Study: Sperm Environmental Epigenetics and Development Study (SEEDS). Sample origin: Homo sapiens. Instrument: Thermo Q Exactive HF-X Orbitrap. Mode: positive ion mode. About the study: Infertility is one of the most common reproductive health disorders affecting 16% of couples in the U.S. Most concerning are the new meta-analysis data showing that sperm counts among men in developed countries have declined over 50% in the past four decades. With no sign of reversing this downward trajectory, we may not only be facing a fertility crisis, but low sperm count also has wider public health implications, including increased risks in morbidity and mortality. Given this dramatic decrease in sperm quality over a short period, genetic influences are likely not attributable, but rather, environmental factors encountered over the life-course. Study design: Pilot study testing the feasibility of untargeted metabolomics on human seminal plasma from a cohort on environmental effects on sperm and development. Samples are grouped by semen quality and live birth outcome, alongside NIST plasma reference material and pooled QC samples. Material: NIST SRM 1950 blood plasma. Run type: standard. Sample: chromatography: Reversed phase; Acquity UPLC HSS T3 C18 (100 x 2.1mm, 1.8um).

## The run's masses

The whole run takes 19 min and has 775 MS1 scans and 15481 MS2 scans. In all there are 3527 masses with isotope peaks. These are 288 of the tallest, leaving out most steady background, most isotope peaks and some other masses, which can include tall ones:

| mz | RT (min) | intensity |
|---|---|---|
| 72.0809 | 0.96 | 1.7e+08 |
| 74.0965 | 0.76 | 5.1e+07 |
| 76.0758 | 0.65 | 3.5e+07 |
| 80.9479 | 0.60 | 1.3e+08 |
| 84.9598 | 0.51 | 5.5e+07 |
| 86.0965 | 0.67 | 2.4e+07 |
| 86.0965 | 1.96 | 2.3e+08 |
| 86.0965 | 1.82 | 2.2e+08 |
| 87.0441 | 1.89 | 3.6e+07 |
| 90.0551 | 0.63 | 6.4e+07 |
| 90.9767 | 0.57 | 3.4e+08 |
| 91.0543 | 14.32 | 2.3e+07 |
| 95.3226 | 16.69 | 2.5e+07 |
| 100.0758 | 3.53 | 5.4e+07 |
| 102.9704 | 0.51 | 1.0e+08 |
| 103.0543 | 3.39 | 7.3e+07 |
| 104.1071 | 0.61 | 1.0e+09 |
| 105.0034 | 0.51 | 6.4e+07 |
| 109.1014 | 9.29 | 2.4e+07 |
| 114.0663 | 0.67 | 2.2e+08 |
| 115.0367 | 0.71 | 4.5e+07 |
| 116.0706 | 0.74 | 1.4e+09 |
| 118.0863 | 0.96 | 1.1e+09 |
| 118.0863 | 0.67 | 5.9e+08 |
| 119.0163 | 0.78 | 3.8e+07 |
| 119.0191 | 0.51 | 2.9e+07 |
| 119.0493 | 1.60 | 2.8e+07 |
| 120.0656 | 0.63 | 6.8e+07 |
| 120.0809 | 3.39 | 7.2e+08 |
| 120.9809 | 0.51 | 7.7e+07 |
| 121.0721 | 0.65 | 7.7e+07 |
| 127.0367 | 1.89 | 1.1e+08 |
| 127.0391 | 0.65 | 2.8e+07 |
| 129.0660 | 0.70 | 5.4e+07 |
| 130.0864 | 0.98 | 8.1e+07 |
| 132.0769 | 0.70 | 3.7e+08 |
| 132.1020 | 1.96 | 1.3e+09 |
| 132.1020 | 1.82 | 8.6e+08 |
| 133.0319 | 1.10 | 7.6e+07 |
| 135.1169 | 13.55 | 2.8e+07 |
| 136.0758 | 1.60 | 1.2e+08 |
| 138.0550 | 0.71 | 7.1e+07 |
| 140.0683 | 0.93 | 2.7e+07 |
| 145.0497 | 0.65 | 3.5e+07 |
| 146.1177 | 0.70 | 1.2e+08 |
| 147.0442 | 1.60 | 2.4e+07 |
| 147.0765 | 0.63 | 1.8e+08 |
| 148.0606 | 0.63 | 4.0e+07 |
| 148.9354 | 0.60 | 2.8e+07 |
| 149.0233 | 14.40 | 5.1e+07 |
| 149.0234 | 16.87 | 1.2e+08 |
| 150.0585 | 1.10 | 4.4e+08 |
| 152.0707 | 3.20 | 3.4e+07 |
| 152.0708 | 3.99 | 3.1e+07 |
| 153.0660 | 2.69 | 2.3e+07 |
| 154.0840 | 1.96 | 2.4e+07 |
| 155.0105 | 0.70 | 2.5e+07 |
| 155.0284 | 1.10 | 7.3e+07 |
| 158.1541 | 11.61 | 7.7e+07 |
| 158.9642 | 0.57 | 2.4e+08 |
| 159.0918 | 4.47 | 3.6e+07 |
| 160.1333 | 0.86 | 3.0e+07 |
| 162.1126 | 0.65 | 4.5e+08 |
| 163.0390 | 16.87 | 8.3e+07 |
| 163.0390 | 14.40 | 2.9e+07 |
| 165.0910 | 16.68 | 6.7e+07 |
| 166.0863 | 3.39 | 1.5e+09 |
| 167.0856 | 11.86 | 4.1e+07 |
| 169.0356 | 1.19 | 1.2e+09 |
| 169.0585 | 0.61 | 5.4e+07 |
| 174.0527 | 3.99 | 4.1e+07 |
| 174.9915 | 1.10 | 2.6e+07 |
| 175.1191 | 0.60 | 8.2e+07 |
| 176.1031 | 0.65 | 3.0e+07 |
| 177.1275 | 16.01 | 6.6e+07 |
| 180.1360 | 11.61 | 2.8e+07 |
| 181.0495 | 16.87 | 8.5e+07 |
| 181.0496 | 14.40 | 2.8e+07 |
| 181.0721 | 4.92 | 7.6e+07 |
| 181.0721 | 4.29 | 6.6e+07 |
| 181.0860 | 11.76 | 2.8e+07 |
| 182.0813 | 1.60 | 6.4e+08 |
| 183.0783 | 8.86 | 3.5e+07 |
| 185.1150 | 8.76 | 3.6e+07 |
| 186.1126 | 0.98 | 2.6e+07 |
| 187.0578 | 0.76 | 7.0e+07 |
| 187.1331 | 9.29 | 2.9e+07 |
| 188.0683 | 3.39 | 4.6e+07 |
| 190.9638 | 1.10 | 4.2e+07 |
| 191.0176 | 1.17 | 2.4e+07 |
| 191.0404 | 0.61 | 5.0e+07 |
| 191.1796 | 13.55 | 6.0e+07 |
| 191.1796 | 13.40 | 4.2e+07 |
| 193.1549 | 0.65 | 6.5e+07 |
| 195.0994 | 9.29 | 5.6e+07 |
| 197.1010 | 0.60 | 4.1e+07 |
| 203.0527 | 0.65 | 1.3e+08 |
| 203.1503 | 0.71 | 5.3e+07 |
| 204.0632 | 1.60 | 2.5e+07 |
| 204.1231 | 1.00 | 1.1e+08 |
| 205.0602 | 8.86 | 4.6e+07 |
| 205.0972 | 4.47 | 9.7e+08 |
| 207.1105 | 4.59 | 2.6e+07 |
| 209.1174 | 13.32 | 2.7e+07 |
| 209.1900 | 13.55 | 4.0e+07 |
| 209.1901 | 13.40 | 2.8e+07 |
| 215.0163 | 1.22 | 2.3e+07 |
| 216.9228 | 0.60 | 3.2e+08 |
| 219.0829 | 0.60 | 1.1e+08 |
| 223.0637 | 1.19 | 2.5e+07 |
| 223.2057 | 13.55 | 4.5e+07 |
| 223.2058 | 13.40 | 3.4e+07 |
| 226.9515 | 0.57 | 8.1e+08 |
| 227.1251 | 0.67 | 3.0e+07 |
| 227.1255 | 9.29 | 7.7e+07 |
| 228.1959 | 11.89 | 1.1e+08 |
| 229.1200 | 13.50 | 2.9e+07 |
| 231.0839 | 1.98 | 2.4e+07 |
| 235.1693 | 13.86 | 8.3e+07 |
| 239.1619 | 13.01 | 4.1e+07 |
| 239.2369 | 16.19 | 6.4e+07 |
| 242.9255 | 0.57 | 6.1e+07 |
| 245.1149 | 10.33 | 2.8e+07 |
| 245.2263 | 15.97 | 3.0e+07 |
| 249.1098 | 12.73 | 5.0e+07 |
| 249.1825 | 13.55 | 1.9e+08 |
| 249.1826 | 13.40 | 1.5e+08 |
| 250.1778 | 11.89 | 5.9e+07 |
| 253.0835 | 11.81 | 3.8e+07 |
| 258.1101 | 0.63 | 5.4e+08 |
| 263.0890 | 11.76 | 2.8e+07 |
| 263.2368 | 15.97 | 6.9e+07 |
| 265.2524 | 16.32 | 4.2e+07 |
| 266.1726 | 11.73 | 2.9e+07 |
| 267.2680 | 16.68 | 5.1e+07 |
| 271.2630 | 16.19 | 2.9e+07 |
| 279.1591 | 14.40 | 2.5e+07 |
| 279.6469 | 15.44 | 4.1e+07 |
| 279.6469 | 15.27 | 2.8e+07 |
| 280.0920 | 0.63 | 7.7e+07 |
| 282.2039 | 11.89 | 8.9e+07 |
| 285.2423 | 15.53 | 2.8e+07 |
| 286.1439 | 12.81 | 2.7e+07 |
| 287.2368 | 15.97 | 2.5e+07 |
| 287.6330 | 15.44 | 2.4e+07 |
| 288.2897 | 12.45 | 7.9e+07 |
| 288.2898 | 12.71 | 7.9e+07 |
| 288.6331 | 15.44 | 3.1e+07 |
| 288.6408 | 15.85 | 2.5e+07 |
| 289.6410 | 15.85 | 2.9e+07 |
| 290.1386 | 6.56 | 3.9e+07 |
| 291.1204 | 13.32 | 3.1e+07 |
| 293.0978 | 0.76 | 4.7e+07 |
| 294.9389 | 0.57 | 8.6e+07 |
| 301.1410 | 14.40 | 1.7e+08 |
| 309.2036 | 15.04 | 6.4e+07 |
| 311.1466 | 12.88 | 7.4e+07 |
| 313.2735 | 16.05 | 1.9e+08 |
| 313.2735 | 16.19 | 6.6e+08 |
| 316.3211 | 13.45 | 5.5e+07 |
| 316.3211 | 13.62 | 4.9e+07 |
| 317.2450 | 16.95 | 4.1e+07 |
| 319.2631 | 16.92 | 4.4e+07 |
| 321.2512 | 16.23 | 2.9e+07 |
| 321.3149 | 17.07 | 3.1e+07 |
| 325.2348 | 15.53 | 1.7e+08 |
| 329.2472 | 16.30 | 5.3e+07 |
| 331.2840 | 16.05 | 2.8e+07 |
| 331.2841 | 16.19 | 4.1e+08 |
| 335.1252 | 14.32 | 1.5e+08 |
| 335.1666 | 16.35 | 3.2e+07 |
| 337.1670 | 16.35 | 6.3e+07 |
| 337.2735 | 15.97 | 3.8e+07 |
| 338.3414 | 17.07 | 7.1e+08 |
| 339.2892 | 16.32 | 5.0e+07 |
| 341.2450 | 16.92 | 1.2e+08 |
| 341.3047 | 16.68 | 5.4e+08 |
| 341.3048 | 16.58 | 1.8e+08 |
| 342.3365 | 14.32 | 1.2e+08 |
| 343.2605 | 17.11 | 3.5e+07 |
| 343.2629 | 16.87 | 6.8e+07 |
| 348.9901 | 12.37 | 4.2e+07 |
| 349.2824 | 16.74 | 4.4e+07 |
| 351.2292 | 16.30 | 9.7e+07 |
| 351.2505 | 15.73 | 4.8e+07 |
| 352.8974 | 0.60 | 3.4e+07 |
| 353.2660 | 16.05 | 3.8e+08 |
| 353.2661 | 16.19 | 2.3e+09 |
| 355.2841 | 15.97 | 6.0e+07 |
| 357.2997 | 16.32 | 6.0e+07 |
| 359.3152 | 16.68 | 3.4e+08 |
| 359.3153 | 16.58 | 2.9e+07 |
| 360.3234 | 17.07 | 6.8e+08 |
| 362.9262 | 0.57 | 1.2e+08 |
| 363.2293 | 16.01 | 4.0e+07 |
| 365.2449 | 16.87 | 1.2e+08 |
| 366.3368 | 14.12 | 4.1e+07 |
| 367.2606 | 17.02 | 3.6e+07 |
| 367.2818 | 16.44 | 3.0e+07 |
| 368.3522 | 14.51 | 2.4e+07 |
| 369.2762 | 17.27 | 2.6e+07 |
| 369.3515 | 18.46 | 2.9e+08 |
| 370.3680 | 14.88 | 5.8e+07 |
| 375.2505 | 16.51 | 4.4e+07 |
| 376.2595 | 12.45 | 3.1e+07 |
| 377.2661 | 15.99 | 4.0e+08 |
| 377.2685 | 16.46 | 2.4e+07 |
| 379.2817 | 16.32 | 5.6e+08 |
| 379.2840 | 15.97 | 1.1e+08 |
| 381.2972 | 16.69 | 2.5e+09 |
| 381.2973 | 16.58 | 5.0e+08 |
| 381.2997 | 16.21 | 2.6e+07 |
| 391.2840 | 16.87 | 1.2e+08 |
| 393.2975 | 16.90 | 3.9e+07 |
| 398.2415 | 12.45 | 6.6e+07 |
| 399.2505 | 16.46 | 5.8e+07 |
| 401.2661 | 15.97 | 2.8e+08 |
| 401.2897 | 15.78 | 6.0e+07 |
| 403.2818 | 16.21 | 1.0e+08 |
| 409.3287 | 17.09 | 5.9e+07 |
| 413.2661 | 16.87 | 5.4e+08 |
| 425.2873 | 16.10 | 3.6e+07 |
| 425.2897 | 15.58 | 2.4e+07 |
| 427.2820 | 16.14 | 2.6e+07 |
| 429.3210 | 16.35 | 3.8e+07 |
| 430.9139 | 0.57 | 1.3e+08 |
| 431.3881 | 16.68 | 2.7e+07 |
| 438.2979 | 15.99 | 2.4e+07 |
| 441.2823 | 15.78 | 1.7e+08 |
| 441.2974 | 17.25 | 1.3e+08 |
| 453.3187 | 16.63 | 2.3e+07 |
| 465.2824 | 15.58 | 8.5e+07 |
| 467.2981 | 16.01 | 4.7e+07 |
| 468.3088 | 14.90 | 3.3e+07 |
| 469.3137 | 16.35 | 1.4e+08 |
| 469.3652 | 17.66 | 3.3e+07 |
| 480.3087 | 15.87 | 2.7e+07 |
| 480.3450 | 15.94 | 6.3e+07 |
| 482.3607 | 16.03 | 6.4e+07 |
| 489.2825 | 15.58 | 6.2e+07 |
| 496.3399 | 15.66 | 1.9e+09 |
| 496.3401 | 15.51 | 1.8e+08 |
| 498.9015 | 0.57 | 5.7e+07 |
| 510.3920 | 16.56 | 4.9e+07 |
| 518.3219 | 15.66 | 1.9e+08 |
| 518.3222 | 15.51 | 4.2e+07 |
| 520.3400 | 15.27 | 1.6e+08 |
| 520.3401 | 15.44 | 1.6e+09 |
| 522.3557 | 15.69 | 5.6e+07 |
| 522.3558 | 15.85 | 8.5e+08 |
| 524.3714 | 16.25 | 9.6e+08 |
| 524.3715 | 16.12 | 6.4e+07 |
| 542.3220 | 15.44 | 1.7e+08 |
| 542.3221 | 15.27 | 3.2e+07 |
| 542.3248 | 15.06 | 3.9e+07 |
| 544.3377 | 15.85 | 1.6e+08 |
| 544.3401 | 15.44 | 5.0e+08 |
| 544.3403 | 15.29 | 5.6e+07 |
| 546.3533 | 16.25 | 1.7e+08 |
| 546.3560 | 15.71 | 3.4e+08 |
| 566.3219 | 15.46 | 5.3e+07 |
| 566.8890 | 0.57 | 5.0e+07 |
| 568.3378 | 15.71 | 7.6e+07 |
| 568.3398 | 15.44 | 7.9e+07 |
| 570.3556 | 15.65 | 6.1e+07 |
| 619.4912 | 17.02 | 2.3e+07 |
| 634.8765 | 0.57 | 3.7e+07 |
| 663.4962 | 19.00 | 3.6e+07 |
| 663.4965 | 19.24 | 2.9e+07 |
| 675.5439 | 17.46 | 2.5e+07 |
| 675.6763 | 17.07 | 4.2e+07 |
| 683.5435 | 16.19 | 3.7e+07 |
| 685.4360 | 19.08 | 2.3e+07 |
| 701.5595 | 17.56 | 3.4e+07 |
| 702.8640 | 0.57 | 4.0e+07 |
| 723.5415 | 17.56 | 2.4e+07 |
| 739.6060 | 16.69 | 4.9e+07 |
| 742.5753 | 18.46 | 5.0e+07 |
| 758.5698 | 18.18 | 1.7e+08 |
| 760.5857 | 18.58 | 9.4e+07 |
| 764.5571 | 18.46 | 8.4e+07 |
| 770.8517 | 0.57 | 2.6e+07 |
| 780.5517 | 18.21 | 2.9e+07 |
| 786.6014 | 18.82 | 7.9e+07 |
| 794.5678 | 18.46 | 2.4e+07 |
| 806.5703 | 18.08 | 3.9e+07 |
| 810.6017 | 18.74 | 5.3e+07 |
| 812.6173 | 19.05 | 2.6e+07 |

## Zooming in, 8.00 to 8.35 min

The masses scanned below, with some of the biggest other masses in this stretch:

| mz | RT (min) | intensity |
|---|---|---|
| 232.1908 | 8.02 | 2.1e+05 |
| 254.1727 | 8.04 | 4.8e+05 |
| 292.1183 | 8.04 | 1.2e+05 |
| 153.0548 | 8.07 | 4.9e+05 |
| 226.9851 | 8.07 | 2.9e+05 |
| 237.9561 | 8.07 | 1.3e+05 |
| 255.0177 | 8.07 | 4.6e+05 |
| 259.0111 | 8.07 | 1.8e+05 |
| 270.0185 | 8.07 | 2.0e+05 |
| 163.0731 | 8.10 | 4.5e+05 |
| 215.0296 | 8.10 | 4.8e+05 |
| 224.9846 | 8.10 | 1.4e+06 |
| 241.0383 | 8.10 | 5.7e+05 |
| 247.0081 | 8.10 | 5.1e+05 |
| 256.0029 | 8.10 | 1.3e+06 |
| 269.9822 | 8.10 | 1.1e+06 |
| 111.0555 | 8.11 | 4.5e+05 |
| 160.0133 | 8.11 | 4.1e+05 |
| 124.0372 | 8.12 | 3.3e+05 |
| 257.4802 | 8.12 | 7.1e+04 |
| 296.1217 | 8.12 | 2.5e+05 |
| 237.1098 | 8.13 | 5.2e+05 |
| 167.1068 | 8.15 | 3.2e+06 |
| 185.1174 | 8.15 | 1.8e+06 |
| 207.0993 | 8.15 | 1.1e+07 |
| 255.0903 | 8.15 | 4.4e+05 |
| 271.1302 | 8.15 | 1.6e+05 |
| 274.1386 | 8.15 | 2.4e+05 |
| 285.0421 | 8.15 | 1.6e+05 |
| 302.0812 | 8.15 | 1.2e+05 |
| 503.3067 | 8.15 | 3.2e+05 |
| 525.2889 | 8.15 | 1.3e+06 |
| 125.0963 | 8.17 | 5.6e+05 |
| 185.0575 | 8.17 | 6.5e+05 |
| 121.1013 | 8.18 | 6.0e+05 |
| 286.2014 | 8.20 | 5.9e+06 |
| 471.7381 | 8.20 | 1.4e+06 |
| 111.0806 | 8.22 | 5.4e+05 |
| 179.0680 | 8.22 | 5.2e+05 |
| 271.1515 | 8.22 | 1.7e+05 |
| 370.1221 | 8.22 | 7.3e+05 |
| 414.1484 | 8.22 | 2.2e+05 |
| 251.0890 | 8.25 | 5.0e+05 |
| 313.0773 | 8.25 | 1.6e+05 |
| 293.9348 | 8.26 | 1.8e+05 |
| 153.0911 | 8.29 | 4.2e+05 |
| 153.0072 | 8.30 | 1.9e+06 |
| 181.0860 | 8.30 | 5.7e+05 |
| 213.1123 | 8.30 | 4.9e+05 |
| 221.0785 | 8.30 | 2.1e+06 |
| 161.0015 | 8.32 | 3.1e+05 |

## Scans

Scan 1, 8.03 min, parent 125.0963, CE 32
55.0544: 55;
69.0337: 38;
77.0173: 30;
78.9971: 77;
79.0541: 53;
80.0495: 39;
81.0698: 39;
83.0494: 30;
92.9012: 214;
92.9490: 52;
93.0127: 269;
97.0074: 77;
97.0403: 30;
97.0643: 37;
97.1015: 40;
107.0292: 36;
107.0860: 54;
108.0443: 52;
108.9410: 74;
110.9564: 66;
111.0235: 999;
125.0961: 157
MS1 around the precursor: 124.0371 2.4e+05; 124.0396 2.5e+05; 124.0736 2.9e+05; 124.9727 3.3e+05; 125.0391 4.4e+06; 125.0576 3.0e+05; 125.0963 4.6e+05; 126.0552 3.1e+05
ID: Ion formula probably C8H13O+. Another ion of the same compound would help confirm this. Much of the strong signal is not assigned to this ion. The spectrum may be mixed.

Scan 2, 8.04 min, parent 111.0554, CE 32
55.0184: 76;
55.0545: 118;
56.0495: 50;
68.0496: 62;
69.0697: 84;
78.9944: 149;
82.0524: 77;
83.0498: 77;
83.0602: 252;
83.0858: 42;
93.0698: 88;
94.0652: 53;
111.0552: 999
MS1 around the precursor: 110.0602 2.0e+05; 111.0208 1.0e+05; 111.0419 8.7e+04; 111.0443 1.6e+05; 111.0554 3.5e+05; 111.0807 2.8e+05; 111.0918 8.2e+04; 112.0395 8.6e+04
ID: Ion C5H7N2O+, likely [M+H]+ of C5H6N2O; structure open. Estimated probability 0.83. The spectrum may be mixed.
Fragment ions:
  m/z 55.0184 C3H3O+
  m/z 55.0545 C4H7+
  m/z 56.0495 C3H6N+
  m/z 68.0496 C4H6N+
  m/z 83.0602 C4H7N2+
  m/z 111.0552 C5H7N2O+ precursor
Candidates for C5H6N2O [M+H]+, with the chance of each:
  Imidazole-4-acetaldehyde, O=CCc1c[nH]cn1: 0.44
  none of these: 0.56

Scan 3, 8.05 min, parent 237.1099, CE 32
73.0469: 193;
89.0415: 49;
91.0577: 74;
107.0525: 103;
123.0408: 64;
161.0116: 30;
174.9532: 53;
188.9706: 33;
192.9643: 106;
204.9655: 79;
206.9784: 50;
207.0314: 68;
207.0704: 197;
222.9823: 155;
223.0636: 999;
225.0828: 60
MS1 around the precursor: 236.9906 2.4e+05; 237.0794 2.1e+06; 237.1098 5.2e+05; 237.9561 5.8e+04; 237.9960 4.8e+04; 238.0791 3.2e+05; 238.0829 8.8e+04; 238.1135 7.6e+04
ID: Likely siloxane background ion. Estimated probability 0.95. The spectrum may be mixed.

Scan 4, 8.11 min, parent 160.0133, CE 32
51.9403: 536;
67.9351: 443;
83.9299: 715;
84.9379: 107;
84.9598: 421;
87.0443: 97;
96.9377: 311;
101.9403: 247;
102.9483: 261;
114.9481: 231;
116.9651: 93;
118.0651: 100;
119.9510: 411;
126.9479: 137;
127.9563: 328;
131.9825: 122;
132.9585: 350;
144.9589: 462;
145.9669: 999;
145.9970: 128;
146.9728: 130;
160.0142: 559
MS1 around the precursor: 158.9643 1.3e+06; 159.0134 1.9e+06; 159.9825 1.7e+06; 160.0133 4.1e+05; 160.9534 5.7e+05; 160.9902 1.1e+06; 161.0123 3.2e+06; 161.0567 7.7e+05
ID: Likely inorganic or metal-containing ion. Estimated probability 0.80. The spectrum may be mixed.

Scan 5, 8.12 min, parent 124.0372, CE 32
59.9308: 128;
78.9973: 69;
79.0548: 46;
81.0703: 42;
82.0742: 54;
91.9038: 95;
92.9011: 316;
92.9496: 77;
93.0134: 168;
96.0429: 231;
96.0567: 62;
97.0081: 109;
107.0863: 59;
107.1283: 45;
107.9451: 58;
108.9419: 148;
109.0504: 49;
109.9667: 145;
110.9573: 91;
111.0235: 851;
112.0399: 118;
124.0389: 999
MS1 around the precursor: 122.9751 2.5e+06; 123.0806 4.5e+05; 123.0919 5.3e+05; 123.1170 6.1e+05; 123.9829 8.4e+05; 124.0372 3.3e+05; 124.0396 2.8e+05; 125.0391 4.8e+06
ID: Not annotated. The spectrum may be mixed.

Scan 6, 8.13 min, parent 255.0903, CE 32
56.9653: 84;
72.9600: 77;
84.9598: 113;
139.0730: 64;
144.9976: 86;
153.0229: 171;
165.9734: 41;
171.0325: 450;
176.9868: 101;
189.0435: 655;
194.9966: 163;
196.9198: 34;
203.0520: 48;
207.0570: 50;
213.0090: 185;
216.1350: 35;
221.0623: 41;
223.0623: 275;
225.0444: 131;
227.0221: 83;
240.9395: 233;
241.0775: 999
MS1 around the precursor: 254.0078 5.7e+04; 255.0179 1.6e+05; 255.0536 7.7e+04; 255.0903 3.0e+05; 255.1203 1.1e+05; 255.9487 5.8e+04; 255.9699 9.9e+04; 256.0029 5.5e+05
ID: Likely metal adduct ion. Estimated probability 0.52. The spectrum may be mixed.

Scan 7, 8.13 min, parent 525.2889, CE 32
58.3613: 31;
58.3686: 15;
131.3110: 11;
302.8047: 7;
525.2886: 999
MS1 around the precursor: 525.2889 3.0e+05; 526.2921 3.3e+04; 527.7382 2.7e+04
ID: Composition C22H46NaO12+; not identified further. Another ion of the same compound would help confirm this.

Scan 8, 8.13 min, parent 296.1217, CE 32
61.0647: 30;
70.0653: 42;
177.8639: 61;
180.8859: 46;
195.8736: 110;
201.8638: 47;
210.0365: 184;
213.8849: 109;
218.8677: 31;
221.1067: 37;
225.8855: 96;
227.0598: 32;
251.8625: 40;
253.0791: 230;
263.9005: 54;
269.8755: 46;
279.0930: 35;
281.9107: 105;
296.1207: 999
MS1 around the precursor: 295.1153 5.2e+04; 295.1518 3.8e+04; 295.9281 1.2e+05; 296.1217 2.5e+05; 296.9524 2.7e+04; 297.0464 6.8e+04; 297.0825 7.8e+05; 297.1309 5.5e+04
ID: [M+H]+ of C17H17N3S: c1ccc2c(c1)N=C(N1CCNCC1)c1ccccc1S2, or an isomer much like it.

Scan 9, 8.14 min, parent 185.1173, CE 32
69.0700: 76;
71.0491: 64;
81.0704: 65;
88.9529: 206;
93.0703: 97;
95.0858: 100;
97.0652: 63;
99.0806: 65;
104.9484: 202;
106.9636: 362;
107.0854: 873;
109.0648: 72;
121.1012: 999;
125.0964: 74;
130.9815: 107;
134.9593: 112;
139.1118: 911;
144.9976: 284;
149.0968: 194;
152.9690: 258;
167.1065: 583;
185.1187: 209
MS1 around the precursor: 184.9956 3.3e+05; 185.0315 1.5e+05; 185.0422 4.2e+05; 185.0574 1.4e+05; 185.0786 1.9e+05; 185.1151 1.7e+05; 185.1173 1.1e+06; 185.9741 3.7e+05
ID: Ion C10H17O3+, likely [M+H]+ of C10H16O3; structure open. Estimated probability 0.92.
Fragment ions:
  m/z 69.0700 C5H9+
  m/z 71.0491 C4H7O+
  m/z 81.0704 C6H9+
  m/z 93.0703 C7H9+
  m/z 95.0858 C7H11+
  m/z 97.0652 C6H9O+
  m/z 99.0806 C6H11O+
  m/z 107.0854 C8H11+
  m/z 109.0648 C7H9O+
  m/z 121.1012 C9H13+
  m/z 125.0964 C8H13O+
  m/z 139.1118 C9H15O+
  m/z 149.0968 C10H13O+
  m/z 167.1065 C10H15O2+
  m/z 185.1187 C10H17O3+ precursor

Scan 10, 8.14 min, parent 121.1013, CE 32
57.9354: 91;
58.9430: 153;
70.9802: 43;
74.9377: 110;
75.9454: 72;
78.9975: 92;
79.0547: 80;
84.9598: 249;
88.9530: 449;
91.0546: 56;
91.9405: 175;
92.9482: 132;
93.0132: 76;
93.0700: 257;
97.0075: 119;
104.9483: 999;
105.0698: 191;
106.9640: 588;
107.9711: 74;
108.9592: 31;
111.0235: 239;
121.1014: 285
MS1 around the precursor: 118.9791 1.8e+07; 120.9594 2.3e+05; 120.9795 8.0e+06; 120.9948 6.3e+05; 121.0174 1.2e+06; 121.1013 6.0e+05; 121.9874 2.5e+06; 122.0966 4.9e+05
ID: Composition C9H13+; not identified further. Possibly formed in the source. Much of the strong signal is not assigned to this ion. The spectrum may be mixed.

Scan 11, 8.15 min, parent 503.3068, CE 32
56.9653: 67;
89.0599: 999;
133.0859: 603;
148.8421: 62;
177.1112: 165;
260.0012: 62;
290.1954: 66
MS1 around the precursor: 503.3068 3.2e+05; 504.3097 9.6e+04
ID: Best structure, with high confidence: undecaethylene glycol, OCCOCCOCCOCCOCCOCCOCCOCCOCCOCCOCCO (C22H46O12, [M+H]+). Estimated probability 0.93.
Fragment ions:
  m/z 89.0599 C4H9O2+ (piece *CCOCCO)
  m/z 133.0859 C6H13O3+ (piece *CCOCCOCCO)
Candidates for C22H46O12 [M+H]+, with the chance of each:
  undecaethylene glycol, OCCOCCOCCOCCOCCOCCOCCOCCOCCOCCOCCO: 0.93
  none of these: 0.07

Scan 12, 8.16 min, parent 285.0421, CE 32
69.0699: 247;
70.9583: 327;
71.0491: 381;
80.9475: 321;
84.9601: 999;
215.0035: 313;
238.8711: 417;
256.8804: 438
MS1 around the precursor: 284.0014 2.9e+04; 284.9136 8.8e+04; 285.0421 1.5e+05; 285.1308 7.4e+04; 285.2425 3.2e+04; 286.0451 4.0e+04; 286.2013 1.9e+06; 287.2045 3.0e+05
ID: Likely inorganic or metal-containing ion. Estimated probability 0.65. The spectrum may be mixed.

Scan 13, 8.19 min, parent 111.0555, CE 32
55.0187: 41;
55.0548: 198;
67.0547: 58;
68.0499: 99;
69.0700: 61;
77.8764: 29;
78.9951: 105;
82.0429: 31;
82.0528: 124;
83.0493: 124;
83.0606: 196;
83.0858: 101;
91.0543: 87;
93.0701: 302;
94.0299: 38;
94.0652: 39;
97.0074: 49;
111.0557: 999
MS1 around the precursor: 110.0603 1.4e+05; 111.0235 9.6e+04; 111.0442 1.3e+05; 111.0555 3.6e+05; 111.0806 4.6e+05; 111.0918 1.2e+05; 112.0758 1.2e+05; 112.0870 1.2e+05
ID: Ion C5H7N2O+, likely [M+H]+ of C5H6N2O; structure open. The spectrum may be mixed.

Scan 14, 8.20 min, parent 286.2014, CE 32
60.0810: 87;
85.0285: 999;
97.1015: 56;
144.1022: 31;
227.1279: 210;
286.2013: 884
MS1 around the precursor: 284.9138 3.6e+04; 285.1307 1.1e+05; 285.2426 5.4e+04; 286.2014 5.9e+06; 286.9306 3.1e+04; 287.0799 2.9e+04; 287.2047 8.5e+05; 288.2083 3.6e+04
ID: Composition C15H28NO4+; not identified further. Estimated probability 1.00. Likely class: Fatty Acyls.
Fragment ions:
  m/z 60.0810 C3H10N+
  m/z 85.0285 C4H5O2+
  m/z 97.1015 C7H13+
  m/z 227.1279 C12H19O4+
  m/z 286.2013 C15H28NO4+ precursor

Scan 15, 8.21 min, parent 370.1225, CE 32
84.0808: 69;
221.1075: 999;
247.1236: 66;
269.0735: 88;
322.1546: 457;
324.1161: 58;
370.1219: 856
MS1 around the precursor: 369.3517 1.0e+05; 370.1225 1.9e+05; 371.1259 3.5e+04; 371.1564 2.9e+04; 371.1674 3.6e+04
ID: Ion C19H20N3O3S+, likely [M+H]+ of C19H19N3O3S; structure open. Estimated probability 0.97.
Fragment ions:
  m/z 84.0808 C5H10N+
  m/z 221.1075 C15H13N2+
  m/z 247.1236 C17H15N2+
  m/z 322.1546 C19H20N3O2+
  m/z 324.1161 C18H18N3OS+
  m/z 370.1219 C19H20N3O3S+ precursor
Candidates for C19H19N3O3S [M+H]+, with the chance of each:
  O=C(O)CN1CCN(C2=Nc3ccccc3S(=O)c3ccccc32)CC1 (in silico): 0.22
  none of these: 0.78

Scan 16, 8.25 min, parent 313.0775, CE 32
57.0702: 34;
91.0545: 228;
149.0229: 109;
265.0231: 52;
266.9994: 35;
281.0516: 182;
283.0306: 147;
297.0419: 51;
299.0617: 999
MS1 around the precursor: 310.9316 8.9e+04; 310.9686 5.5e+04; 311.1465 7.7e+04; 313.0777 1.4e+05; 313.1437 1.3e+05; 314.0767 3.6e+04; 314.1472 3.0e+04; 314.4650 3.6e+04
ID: Precursor loses CH4O to 281.0516. Fragments with one fitting formula: 91.0545 C7H7+.

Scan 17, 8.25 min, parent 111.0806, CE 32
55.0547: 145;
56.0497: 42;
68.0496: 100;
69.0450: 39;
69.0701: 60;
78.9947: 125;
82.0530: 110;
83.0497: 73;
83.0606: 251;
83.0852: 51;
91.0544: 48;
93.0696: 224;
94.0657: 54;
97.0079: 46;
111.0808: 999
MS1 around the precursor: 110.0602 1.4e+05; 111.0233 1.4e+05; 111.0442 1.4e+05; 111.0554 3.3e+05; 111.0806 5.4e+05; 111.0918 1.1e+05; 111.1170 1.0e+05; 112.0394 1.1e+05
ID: Ion C7H11O+, likely [M+H]+ of C7H10O; structure open. The spectrum may be mixed.

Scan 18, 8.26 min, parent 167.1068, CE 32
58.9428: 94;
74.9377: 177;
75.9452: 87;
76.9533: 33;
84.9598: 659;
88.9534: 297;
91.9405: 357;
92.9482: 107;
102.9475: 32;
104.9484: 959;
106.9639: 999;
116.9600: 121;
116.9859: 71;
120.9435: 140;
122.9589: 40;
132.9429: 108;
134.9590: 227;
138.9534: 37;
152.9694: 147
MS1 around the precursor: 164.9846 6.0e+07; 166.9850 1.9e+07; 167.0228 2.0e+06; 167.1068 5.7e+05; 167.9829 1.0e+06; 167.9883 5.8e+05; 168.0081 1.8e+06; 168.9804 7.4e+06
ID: Comes out with scan 9, and the two masses fit one molecule, C10H16O3, as [M+H]+ there and [M+H-H2O]+ here. Going by this scan only: Likely inorganic or metal-containing ion. Estimated probability 0.80. The spectrum may be mixed.

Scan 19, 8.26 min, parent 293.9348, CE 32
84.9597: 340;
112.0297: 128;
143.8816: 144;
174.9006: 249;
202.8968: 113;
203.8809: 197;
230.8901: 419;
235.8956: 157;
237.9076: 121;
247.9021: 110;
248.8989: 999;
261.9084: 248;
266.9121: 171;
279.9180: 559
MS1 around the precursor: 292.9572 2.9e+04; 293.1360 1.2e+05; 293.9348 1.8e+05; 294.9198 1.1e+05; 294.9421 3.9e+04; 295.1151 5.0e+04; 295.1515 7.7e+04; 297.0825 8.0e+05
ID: Likely inorganic or metal-containing ion. Estimated probability 0.80.

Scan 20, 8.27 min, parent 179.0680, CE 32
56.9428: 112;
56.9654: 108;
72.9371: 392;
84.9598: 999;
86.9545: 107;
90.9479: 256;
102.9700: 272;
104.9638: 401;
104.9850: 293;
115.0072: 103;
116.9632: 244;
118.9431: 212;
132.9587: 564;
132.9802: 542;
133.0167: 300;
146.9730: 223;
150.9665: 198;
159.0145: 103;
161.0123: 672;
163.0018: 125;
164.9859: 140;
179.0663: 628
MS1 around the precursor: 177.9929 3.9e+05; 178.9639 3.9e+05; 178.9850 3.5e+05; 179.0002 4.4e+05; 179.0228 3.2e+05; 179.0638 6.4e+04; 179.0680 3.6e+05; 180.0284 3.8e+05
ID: No annotation. The spectrum may be mixed.

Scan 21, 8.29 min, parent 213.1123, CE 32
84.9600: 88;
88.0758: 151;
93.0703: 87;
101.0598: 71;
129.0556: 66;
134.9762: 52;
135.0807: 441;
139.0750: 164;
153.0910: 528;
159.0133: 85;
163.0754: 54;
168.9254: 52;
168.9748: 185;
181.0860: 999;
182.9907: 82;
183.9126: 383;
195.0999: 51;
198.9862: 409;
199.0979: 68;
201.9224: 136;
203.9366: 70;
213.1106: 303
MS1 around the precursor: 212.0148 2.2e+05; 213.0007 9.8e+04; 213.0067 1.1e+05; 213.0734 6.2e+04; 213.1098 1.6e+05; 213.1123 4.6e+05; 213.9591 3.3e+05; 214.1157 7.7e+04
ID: Composition C11H17O4+; not identified further. Estimated probability 0.98.
Fragment ions:
  m/z 93.0703 C7H9+
  m/z 101.0598 C5H9O2+
  m/z 129.0556 C6H9O3+
  m/z 135.0807 C9H11O+
  m/z 139.0750 C8H11O2+
  m/z 153.0910 C9H13O2+
  m/z 163.0754 C10H11O2+
  m/z 181.0860 C10H13O3+
  m/z 213.1106 C11H17O4+ precursor

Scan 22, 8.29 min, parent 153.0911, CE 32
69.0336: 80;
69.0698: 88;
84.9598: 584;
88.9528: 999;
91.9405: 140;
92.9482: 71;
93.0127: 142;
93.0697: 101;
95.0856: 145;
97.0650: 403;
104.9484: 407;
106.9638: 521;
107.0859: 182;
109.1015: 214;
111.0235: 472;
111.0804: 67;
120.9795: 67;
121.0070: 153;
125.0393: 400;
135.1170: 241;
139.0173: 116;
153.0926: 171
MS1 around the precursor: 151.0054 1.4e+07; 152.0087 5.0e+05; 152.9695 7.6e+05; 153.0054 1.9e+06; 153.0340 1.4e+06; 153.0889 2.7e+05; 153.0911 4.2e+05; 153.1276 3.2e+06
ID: Ion formula probably C9H13O2+. Much of the strong signal is not assigned to this ion. The spectrum may be mixed.

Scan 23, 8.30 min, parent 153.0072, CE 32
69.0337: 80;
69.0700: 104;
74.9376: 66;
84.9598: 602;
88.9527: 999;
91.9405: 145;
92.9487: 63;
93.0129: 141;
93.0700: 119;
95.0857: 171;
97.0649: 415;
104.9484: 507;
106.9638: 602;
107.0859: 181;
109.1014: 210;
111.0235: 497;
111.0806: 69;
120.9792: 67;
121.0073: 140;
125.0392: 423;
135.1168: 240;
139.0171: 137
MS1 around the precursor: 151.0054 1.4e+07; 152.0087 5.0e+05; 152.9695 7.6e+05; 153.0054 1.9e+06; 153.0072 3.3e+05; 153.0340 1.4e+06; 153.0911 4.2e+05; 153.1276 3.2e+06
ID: No annotation. The spectrum may be mixed.

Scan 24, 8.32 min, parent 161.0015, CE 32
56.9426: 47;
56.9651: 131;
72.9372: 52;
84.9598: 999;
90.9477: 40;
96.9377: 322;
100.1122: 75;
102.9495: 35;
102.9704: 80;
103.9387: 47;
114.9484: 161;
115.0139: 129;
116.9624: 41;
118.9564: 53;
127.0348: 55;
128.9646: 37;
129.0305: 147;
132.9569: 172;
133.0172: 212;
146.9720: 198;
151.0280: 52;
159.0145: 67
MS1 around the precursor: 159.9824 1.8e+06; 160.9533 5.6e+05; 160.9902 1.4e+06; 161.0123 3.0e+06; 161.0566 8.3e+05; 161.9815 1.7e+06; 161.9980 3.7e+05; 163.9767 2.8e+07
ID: Likely inorganic or metal-containing ion. Estimated probability 0.80. The spectrum may be mixed.

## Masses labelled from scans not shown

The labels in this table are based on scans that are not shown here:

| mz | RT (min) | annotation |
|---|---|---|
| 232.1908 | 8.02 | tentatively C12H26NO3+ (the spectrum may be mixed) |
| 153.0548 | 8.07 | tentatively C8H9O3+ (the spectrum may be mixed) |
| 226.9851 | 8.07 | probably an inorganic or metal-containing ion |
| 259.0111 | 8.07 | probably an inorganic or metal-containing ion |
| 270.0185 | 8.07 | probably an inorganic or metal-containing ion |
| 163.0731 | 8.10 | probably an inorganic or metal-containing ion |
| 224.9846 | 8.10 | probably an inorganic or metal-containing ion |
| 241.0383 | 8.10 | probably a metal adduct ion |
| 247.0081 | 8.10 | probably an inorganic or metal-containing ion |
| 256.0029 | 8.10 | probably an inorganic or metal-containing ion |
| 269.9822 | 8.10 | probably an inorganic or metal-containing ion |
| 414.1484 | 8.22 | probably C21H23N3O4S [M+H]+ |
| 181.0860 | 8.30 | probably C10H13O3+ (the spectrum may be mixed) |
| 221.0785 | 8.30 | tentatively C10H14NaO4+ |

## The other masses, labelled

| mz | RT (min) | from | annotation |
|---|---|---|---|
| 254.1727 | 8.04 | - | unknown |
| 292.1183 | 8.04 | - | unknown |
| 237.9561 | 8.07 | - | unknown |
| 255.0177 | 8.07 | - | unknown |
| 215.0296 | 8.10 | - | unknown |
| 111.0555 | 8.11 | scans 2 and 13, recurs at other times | probably C5H6N2O [M+H]+ (the spectrum may be mixed) (perhaps background, or a peak's tail) |
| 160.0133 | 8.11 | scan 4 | probably an inorganic or metal-containing ion |
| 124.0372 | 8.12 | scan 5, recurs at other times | unknown (perhaps background, or a peak's tail) |
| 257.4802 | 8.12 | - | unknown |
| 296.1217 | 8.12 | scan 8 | likely c1ccc2c(c1)N=C(N1CCNCC1)c1ccccc1S2 or an isomer, C17H17N3S [M+H]+ |
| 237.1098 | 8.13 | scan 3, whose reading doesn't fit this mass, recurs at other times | unknown (perhaps background, or a peak's tail) |
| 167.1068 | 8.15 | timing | probably [M+H-H2O]+ of the molecule that gives 185.1174 (C10H16O3) |
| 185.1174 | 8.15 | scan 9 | probably C10H16O3 [M+H]+ |
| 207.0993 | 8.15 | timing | probably [M+Na]+ of the molecule that gives 185.1174 (C10H16O3) |
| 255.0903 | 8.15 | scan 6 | probably a metal adduct ion |
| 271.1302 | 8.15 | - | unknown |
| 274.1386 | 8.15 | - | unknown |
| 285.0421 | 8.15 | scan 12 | probably an inorganic or metal-containing ion |
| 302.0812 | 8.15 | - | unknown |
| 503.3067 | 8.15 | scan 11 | undecaethylene glycol, C22H46O12 [M+H]+, usually a lab contaminant |
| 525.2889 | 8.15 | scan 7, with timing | probably [M+Na]+ of the molecule that gives 503.3067 (undecaethylene glycol), usually a lab contaminant |
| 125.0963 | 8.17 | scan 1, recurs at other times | tentatively C8H13O+ (the spectrum may be mixed) (perhaps background, or a peak's tail) |
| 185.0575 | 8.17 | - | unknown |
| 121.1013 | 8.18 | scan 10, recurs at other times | probably C9H13+ (the spectrum may be mixed) (perhaps background, or a peak's tail) |
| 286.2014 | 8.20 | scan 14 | C15H28NO4+ |
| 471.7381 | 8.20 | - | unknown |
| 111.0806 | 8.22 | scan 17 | probably C7H10O [M+H]+ (the spectrum may be mixed) |
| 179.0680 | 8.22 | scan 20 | unknown |
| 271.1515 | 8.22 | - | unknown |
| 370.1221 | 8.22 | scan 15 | probably C19H19N3O3S [M+H]+ |
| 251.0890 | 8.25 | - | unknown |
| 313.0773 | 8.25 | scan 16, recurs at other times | unknown (perhaps background, or a peak's tail) |
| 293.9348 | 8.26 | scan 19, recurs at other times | probably an inorganic or metal-containing ion (perhaps background, or a peak's tail) |
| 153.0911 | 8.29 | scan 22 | tentatively C9H13O2+ (the spectrum may be mixed) |
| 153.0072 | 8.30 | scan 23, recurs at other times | unknown (perhaps background, or a peak's tail) |
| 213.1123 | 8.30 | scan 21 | C11H17O4+ |
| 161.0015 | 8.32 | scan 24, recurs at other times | probably an inorganic or metal-containing ion (perhaps background, or a peak's tail) |

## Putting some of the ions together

- At 8.15 min, 2 masses probably come from one molecule, undecaethylene glycol (C22H46O12), usually a lab contaminant: 503.3067 [M+H]+ and 525.2889 [M+Na]+.
- At 8.15 min, 3 masses probably come from one molecule, C10H16O3: 185.1174 [M+H]+, 207.0993 [M+Na]+ and 167.1068 [M+H-H2O]+.